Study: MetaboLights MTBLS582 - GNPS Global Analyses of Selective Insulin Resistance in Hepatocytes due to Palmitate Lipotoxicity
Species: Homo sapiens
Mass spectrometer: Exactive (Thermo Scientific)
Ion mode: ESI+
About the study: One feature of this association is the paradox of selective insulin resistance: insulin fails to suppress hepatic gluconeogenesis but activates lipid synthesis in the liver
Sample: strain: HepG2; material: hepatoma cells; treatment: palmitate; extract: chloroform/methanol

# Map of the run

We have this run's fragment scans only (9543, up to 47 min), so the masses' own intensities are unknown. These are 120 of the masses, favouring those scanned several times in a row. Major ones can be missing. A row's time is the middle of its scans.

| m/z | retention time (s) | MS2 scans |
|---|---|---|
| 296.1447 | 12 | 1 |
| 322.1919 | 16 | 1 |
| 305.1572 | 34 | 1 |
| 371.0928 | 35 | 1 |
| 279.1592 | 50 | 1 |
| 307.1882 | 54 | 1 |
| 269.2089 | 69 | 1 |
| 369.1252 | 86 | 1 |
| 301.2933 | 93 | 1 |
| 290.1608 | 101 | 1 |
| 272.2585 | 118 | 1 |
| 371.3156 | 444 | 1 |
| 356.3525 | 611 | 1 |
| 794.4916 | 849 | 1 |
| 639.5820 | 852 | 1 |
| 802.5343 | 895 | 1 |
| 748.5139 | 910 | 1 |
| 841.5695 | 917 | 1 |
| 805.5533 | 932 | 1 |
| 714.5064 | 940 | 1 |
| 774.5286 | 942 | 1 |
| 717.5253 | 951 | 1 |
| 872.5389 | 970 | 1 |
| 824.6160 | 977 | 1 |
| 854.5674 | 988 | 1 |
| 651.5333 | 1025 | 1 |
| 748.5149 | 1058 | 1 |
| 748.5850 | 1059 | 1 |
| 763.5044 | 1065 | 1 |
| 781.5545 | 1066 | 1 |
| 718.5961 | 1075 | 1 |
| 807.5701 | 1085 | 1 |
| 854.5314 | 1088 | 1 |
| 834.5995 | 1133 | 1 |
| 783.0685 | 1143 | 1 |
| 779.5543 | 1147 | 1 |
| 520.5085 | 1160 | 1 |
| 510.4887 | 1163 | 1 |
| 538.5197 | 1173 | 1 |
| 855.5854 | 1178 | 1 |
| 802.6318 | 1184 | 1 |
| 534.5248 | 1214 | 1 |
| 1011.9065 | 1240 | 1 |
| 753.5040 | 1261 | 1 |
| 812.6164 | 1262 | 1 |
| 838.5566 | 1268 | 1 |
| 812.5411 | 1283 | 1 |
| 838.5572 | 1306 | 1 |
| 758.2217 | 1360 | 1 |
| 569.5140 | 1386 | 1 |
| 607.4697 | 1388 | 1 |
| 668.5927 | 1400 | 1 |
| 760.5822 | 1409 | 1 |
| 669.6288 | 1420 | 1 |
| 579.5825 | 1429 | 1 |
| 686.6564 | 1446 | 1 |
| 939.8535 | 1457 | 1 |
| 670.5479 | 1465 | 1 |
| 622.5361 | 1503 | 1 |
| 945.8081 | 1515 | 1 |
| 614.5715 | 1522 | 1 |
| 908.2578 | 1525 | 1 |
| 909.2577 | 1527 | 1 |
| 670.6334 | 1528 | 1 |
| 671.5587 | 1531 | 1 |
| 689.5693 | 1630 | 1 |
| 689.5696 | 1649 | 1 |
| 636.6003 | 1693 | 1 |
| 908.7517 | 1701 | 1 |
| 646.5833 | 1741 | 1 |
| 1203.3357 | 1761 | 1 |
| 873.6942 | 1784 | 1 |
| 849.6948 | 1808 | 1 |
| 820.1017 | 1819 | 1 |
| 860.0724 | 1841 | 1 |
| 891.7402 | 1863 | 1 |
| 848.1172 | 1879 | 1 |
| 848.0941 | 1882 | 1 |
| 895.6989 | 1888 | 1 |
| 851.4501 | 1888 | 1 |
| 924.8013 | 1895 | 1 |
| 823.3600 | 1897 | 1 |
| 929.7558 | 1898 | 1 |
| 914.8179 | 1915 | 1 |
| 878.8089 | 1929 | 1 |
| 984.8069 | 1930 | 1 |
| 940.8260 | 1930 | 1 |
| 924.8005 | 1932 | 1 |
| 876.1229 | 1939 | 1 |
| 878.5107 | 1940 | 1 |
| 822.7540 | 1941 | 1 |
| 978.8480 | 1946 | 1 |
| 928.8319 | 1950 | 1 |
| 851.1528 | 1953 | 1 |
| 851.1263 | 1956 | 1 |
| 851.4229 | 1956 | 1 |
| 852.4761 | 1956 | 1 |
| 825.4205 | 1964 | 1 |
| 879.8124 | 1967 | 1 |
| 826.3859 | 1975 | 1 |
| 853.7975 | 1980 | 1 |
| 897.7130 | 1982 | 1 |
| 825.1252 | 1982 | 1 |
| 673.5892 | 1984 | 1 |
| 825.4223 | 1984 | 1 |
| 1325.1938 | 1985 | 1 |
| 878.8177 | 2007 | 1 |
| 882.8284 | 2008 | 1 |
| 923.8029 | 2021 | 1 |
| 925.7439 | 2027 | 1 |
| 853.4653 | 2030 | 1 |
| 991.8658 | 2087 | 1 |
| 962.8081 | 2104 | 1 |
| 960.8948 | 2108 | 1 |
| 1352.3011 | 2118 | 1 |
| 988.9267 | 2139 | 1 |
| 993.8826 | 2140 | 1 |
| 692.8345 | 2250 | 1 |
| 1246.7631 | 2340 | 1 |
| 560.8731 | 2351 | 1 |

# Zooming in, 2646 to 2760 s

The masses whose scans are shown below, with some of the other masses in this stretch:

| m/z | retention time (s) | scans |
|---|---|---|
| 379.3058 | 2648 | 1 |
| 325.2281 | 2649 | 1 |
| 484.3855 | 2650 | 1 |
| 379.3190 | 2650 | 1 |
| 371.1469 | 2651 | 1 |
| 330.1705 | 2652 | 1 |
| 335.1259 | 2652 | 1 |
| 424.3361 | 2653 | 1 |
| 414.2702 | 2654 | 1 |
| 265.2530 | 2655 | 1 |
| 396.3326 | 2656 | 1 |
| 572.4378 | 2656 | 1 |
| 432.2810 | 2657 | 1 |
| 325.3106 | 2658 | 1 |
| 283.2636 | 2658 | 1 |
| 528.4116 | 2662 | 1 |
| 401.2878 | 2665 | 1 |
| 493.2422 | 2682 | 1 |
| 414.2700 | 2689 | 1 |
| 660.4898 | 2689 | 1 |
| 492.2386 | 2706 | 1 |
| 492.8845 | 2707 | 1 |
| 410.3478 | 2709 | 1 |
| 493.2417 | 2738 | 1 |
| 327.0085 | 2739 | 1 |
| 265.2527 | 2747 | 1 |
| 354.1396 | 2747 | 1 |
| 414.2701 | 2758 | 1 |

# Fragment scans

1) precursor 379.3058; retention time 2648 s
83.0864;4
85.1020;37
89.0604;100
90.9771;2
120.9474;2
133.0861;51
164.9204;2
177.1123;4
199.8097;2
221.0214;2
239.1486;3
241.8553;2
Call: [M+H]+ of C20H42O6; a weak lead is 2-[2-[2-[2-(2-decoxyethoxy)ethoxy]ethoxy]ethoxy]ethanol, CCCCCCCCCCOCCOCCOCCOCCOCCO or something close to it. Class: Organooxygen compounds.
Possible structures for C20H42O6 [M+H]+ (probability): 2-[2-[2-[2-(2-decoxyethoxy)ethoxy]ethoxy]ethoxy]ethanol, CCCCCCCCCCOCCOCCOCCOCCOCCO, p=0.42; CCCCCCC(C)CCOCCOCCOCCOCCOCCO, p=0.06; something else, p=0.52
Fragment ions: 133.0861 C6H13O3+; 89.0604 C4H9O2+; 85.1020 C6H13+; 83.0864 C6H11+

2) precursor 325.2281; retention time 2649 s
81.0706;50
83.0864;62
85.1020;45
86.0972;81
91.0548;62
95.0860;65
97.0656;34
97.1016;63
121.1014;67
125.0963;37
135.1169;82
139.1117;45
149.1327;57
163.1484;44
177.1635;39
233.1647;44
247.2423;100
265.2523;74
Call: Composition C21H29N2O+; not identified further.
Fragment ions: 163.1484 C12H19+; 149.1327 C11H17+; 139.1117 C9H15O+; 135.1169 C10H15+; 125.0963 C8H13O+; 121.1014 C9H13+; 97.1016 C7H13+; 97.0656 C6H9O+; 95.0860 C7H11+; 91.0548 C7H7+; 86.0972 C5H12N+; 85.1020 C6H13+; 83.0864 C6H11+; 81.0706 C6H9+

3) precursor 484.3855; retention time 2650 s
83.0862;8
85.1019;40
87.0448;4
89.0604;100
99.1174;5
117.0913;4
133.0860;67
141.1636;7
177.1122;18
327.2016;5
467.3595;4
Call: [M+NH4]+ of C24H50O8; a weak lead is CCCCCCCCCCOCCOCCOCCOCCOCCOCCOCCO or something close to it. Class: Organooxygen compounds.
Possible structures for C24H50O8 [M+NH4]+ (probability): CCCCCCCCCCOCCOCCOCCOCCOCCOCCOCCO, p=0.38; something else, p=0.62
Fragment ions: 327.2016 C14H31O8+; 177.1122 C8H17O4+; 141.1636 C10H21+; 133.0860 C6H13O3+; 117.0913 C6H13O2+; 99.1174 C7H15+; 89.0604 C4H9O2+; 85.1019 C6H13+; 83.0862 C6H11+

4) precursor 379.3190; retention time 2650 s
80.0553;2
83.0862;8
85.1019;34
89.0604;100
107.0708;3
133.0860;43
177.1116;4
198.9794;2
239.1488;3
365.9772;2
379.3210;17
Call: Ion formula probably C22H44NaO3+.
Fragment ions: 379.3210 C22H44NaO3+ precursor; 85.1019 C6H13+; 83.0862 C6H11+

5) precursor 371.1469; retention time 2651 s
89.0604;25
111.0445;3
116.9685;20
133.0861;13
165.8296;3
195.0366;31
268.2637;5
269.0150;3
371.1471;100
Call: Fragments with one fitting formula: 133.0861 C6H13O3+, 111.0445 C6H7O2+, 89.0604 C4H9O2+. Commonly read as 133.0861 (polyethylene glycol unit), 89.0604 (polyethylene glycol unit), though other structures fit.

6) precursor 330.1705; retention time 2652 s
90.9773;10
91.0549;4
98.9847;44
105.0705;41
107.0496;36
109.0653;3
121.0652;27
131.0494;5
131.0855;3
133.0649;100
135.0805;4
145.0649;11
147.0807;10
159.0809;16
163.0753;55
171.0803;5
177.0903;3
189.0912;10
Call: [M+NH4]+ of C19H20O4; a weak lead is c1cc(OCC2CO2)ccc1Cc1ccc(OCC2CO2)cc1 or something close to it.
Possible structures for C19H20O4 [M+NH4]+ (probability): c1cc(OCC2CO2)ccc1Cc1ccc(OCC2CO2)cc1, p=0.18; c1ccc(OCC2CO2)c(Cc2ccccc2OCC2CO2)c1, p=0.12; c1ccc(OCC2CO2)c(Cc2ccc(OCC3CO3)cc2)c1, p=0.07; something else, p=0.63
Fragment ions: 189.0912 C12H13O2+; 171.0803 C12H11O+; 163.0753 C10H11O2+; 159.0809 C11H11O+; 147.0807 C10H11O+; 145.0649 C10H9O+; 135.0805 C9H11O+; 133.0649 C9H9O+; 131.0494 C9H7O+; 121.0652 C8H9O+; 107.0496 C7H7O+; 105.0705 C8H9+

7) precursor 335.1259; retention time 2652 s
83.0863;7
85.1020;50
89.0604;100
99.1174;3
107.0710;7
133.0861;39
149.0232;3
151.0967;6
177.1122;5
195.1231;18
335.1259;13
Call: [M+Na]+ of C19H20O4; a weak lead is c1cc(OCC2CO2)ccc1Cc1ccc(OCC2CO2)cc1 or something close to it. This ion alone may not settle the call.
Fragment ions: 335.1259 C19H20NaO4+ precursor; 107.0710 C4H11O3+; 85.1020 C6H13+; 83.0863 C6H11+

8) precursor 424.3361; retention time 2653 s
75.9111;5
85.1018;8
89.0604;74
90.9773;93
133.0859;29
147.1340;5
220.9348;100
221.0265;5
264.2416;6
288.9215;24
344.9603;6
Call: Fragments with one fitting formula: 89.0604 C4H9O2+, 85.1018 C6H13+. Commonly read as 89.0604 (polyethylene glycol unit), though other structures fit.

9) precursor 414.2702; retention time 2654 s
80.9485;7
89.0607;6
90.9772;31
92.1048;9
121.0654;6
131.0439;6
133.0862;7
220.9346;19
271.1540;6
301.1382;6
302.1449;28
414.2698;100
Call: Ion formula probably C18H40NO9+. This spectrum alone may not be enough to confirm it.

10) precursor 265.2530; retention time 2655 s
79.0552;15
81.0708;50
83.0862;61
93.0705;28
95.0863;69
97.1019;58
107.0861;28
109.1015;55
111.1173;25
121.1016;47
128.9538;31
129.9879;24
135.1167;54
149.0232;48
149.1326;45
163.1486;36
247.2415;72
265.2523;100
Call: Composition C18H33O+; not identified further.
Fragment ions: 265.2523 C18H33O+ precursor; 163.1486 C12H19+; 149.1326 C11H17+; 135.1167 C10H15+; 121.1016 C9H13+; 111.1173 C8H15+; 109.1015 C8H13+; 107.0861 C8H11+; 97.1019 C7H13+; 95.0863 C7H11+; 93.0705 C7H9+; 83.0862 C6H11+; 81.0708 C6H9+; 79.0552 C6H7+

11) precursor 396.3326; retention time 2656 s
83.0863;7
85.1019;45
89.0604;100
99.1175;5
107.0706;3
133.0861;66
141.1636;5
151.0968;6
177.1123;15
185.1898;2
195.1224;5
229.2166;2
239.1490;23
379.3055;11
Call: [M+NH4]+ of C20H42O6; a weak lead is 2-[2-[2-[2-(2-decoxyethoxy)ethoxy]ethoxy]ethoxy]ethanol, CCCCCCCCCCOCCOCCOCCOCCOCCO or something close to it.
Possible structures for C20H42O6 [M+NH4]+ (probability): 2-[2-[2-[2-(2-decoxyethoxy)ethoxy]ethoxy]ethoxy]ethanol, CCCCCCCCCCOCCOCCOCCOCCOCCO, p=0.32; CCCCC(C)CCCCOCCOCCOCCOCCOCCO, p=0.06; CCCCCCC(C)CCOCCOCCOCCOCCOCCO, p=0.05; CC(C)CCCCCCCOCCOCCOCCOCCOCCO, p=0.04; CCCCCC(C)CCCOCCOCCOCCOCCOCCO, p=0.04; something else, p=0.49
Fragment ions: 239.1490 C10H23O6+; 177.1123 C8H17O4+; 151.0968 C6H15O4+; 141.1636 C10H21+; 133.0861 C6H13O3+; 99.1175 C7H15+; 89.0604 C4H9O2+; 85.1019 C6H13+; 83.0863 C6H11+

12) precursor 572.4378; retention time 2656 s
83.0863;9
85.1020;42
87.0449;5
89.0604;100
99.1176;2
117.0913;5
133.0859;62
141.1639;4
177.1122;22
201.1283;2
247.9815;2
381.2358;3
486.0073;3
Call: [M+NH4]+ of C28H58O10; a weak lead is CCCCCCCCCCOCCOCCOCCOCCOCCOCCOCCOCCOCCO or something close to it.
Possible structures for C28H58O10 [M+NH4]+ (probability): CCCCCCCCCCOCCOCCOCCOCCOCCOCCOCCOCCOCCO, p=0.32; CC(C)CCCCCCCOCCOCCOCCOCCOCCOCCOCCOCCOCCO, p=0.04; something else, p=0.64
Fragment ions: 177.1122 C8H17O4+; 141.1639 C10H21+; 133.0859 C6H13O3+; 117.0913 C6H13O2+; 89.0604 C4H9O2+; 87.0449 C4H7O2+; 85.1020 C6H13+; 83.0863 C6H11+

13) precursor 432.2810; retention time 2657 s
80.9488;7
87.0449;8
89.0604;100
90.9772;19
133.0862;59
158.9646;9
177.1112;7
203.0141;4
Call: [M+NH4]+ of C18H38O10; best candidate, uncertain: Nonaethylene glycol, OCCOCCOCCOCCOCCOCCOCCOCCOCCO.
Possible structures for C18H38O10 [M+NH4]+ (probability): Nonaethylene glycol, OCCOCCOCCOCCOCCOCCOCCOCCOCCO, p=0.53; something else, p=0.47
Fragment ions: 133.0862 C6H13O3+; 89.0604 C4H9O2+; 87.0449 C4H7O2+

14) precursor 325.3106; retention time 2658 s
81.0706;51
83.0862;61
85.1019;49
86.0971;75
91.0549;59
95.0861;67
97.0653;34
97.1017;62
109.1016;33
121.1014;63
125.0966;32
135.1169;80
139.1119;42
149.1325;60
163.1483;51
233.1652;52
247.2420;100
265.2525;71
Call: Fragments with one fitting formula: 139.1119 C9H15O+, 125.0966 C8H13O+, 121.1014 C9H13+, 109.1016 C8H13+, 97.1017 C7H13+, 97.0653 C6H9O+, 95.0861 C7H11+, 91.0549 C7H7+, 86.0971 C5H12N+, 85.1019 C6H13+, 83.0862 C6H11+, 81.0706 C6H9+. Commonly read as 91.0549 (benzyl or tropylium), 86.0971 (leucine or isoleucine immonium), though other structures fit.

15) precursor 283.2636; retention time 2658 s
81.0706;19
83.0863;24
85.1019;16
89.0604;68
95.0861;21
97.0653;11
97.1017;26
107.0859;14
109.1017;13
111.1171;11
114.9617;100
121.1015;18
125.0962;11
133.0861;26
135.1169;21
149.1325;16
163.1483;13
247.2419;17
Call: Composition C18H35O2+; not identified further.
Fragment ions: 149.1325 C11H17+; 135.1169 C10H15+; 125.0962 C8H13O+; 121.1015 C9H13+; 111.1171 C8H15+; 109.1017 C8H13+; 107.0859 C8H11+; 97.1017 C7H13+; 97.0653 C6H9O+; 95.0861 C7H11+; 85.1019 C6H13+; 83.0863 C6H11+; 81.0706 C6H9+

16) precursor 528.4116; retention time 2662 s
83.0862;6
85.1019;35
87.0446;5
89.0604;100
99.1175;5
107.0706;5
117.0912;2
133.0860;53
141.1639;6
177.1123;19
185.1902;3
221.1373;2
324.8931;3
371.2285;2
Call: [M+NH4]+ of C26H54O9; a weak lead is CCCCCCCCCCOCCOCCOCCOCCOCCOCCOCCOCCO or something close to it.
Fragment ions: 177.1123 C8H17O4+; 141.1639 C10H21+; 133.0860 C6H13O3+; 107.0706 C4H11O3+; 99.1175 C7H15+; 89.0604 C4H9O2+; 87.0446 C4H7O2+; 85.1019 C6H13+; 83.0862 C6H11+

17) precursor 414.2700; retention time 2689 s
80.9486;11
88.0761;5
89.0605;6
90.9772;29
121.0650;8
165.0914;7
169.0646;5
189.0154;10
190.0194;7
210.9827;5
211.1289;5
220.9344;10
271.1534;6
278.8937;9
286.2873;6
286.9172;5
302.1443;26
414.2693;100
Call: Fragments with one fitting formula: 121.0650 C8H9O+, 89.0605 C4H9O2+, 88.0761 C4H10NO+. Commonly read as 89.0605 (polyethylene glycol unit), though other structures fit.

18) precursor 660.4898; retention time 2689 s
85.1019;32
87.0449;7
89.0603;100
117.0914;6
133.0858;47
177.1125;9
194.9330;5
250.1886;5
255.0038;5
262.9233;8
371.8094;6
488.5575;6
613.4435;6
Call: [M+NH4]+ of C32H66O12; a weak lead is CCCCCCCCCCOCCOCCOCCOCCOCCOCCOCCOCCOCCOCCOCCO or something close to it. Class: Organooxygen compounds.
Possible structures for C32H66O12 [M+NH4]+ (probability): CCCCCCCCCCOCCOCCOCCOCCOCCOCCOCCOCCOCCOCCOCCO, p=0.35; something else, p=0.65
Fragment ions: 177.1125 C8H17O4+; 133.0858 C6H13O3+; 117.0914 C6H13O2+; 89.0603 C4H9O2+; 87.0449 C4H7O2+; 85.1019 C6H13+

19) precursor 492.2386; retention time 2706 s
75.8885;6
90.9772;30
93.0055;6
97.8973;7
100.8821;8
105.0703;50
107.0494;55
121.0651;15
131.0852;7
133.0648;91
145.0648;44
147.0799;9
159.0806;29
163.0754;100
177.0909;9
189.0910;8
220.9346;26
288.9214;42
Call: C29H34NO6+; most likely C29H30O6 as [M+NH4]+. No structure assigned.
Possible structures for C29H30O6 [M+NH4]+ (probability): c1ccc(OCC2CO2)c(Cc2cccc(Cc3ccccc3OCC3CO3)c2OCC2CO2)c1, p=0.09; CC(c1ccc(OCC2CO2)cc1)(c1ccc(OCC2CO2)cc1)c1ccc(OCC2CO2)cc1, p=0.06; c1cc(OCC2CO2)ccc1Cc1ccc(Cc2ccc(OCC3CO3)cc2)c(OCC2CO2)c1, p=0.04; something else, p=0.81
Fragment ions: 189.0910 C12H13O2+; 177.0909 C11H13O2+; 163.0754 C10H11O2+; 159.0806 C11H11O+; 145.0648 C10H9O+; 133.0648 C9H9O+; 131.0852 C10H11+; 121.0651 C8H9O+; 107.0494 C7H7O+; 105.0703 C8H9+

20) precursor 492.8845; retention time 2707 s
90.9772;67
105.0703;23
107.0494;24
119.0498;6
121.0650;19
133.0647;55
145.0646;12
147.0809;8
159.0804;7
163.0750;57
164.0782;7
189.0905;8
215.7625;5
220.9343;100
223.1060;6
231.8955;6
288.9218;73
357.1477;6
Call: Fragments with one fitting formula: 121.0650 C8H9O+, 107.0494 C7H7O+, 105.0703 C8H9+.

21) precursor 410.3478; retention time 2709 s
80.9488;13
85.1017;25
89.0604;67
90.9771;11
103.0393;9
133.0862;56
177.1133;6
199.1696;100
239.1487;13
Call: Ion formula probably C21H48NO6+.
Possible structures for C21H44O6 [M+NH4]+ (probability): 2-[2-[2-[2-(2-undecoxyethoxy)ethoxy]ethoxy]ethoxy]ethanol, CCCCCCCCCCCOCCOCCOCCOCCOCCO, p=0.07; CCCCCCCC(C)CCOCCOCCOCCOCCOCCO, p=0.07; something else, p=0.86
Fragment ions: 199.1696 C12H23O2+; 103.0393 C4H7O3+; 85.1017 C6H13+

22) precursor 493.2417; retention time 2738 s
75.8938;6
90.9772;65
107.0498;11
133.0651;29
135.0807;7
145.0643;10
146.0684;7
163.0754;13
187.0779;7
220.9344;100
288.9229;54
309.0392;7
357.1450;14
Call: Fragments with one fitting formula: 135.0807 C9H11O+, 107.0498 C7H7O+.

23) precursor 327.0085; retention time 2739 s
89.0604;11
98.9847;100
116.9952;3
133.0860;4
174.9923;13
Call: Composition C9H19Cl3O4P+; not identified further.

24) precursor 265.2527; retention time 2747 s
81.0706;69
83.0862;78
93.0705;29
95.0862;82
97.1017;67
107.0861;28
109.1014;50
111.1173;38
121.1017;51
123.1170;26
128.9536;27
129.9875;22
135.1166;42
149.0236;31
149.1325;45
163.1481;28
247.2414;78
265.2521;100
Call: Fragments with one fitting formula: 123.1170 C9H15+, 121.1017 C9H13+, 111.1173 C8H15+, 109.1014 C8H13+, 107.0861 C8H11+, 97.1017 C7H13+, 95.0862 C7H11+, 93.0705 C7H9+, 83.0862 C6H11+, 81.0706 C6H9+.

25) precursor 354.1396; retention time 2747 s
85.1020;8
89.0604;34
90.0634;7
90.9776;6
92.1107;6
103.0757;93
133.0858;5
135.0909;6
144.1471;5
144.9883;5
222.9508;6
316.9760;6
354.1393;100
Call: Candidate ion formulas, none certain: C13H24NO10+, score 0.53. Assuming C13H24NO10+: peaks explained: 133.0858 C6H13O3+, 103.0757 C5H11O2+, 89.0604 C4H9O2+, 85.1020 C6H13+.

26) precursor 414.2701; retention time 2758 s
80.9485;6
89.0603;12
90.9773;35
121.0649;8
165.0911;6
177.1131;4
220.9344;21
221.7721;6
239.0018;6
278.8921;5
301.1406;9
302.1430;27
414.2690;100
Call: Fragments with one fitting formula: 121.0649 C8H9O+, 89.0603 C4H9O2+. Commonly read as 89.0603 (polyethylene glycol unit), though other structures fit.

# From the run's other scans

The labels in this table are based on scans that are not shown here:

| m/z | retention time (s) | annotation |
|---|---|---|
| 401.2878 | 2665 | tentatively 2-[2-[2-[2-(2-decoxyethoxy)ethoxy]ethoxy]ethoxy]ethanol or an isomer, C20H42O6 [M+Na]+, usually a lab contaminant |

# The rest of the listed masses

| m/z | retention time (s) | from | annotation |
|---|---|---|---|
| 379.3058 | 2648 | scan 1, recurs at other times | tentatively 2-[2-[2-[2-(2-decoxyethoxy)ethoxy]ethoxy]ethoxy]ethanol or an isomer, C20H42O6 [M+H]+, usually a lab contaminant (perhaps background, or a peak's tail) |
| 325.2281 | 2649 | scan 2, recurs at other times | C21H29N2O+ (perhaps background, or a peak's tail) |
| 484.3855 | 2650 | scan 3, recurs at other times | tentatively CCCCCCCCCCOCCOCCOCCOCCOCCOCCOCCO or an isomer, C24H50O8 [M+NH4]+, usually a lab contaminant (perhaps background, or a peak's tail) |
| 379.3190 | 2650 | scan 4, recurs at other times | tentatively C22H44NaO3+ (perhaps background, or a peak's tail) |
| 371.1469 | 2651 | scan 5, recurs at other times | unknown (perhaps background, or a peak's tail) |
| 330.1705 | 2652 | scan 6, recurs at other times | tentatively c1cc(OCC2CO2)ccc1Cc1ccc(OCC2CO2)cc1 or an isomer, C19H20O4 [M+NH4]+, usually a lab contaminant (perhaps background, or a peak's tail) |
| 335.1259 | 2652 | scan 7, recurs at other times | tentatively c1cc(OCC2CO2)ccc1Cc1ccc(OCC2CO2)cc1 or an isomer, C19H20O4 [M+Na]+, usually a lab contaminant (perhaps background, or a peak's tail) |
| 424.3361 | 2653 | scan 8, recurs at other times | unknown (perhaps background, or a peak's tail) |
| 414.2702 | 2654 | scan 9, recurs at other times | tentatively C18H40NO9+ (perhaps background, or a peak's tail) |
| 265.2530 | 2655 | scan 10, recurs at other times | C18H33O+ (perhaps background, or a peak's tail) |
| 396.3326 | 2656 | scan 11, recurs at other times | tentatively 2-[2-[2-[2-(2-decoxyethoxy)ethoxy]ethoxy]ethoxy]ethanol or an isomer, C20H42O6 [M+NH4]+, usually a lab contaminant (perhaps background, or a peak's tail) |
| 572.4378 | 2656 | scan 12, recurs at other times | tentatively CCCCCCCCCCOCCOCCOCCOCCOCCOCCOCCOCCOCCO or an isomer, C28H58O10 [M+NH4]+, usually a lab contaminant (perhaps background, or a peak's tail) |
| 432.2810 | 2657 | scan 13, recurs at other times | tentatively Nonaethylene glycol, C18H38O10 [M+NH4]+, usually a lab contaminant (perhaps background, or a peak's tail) |
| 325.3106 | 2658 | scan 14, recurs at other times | unknown (perhaps background, or a peak's tail) |
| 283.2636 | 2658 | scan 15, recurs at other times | C18H35O2+ (perhaps background, or a peak's tail) |
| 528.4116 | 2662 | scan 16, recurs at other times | tentatively CCCCCCCCCCOCCOCCOCCOCCOCCOCCOCCOCCO or an isomer, C26H54O9 [M+NH4]+, usually a lab contaminant (perhaps background, or a peak's tail) |
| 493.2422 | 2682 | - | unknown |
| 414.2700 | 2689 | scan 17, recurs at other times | unknown (perhaps background, or a peak's tail) |
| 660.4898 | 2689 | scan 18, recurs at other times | tentatively CCCCCCCCCCOCCOCCOCCOCCOCCOCCOCCOCCOCCOCCOCCO or an isomer, C32H66O12 [M+NH4]+, usually a lab contaminant (perhaps background, or a peak's tail) |
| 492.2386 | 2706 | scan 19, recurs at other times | probably C29H30O6 [M+NH4]+ (perhaps background, or a peak's tail) |
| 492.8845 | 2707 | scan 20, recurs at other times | unknown (perhaps background, or a peak's tail) |
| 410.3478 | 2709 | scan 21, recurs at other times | tentatively C21H48NO6+ (perhaps background, or a peak's tail) |
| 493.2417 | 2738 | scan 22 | unknown |
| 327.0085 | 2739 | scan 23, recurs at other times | probably C9H19Cl3O4P+ (perhaps background, or a peak's tail) |
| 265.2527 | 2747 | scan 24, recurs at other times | unknown (perhaps background, or a peak's tail) |
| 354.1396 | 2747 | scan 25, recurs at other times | unknown (perhaps background, or a peak's tail) |
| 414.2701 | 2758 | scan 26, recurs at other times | unknown (perhaps background, or a peak's tail) |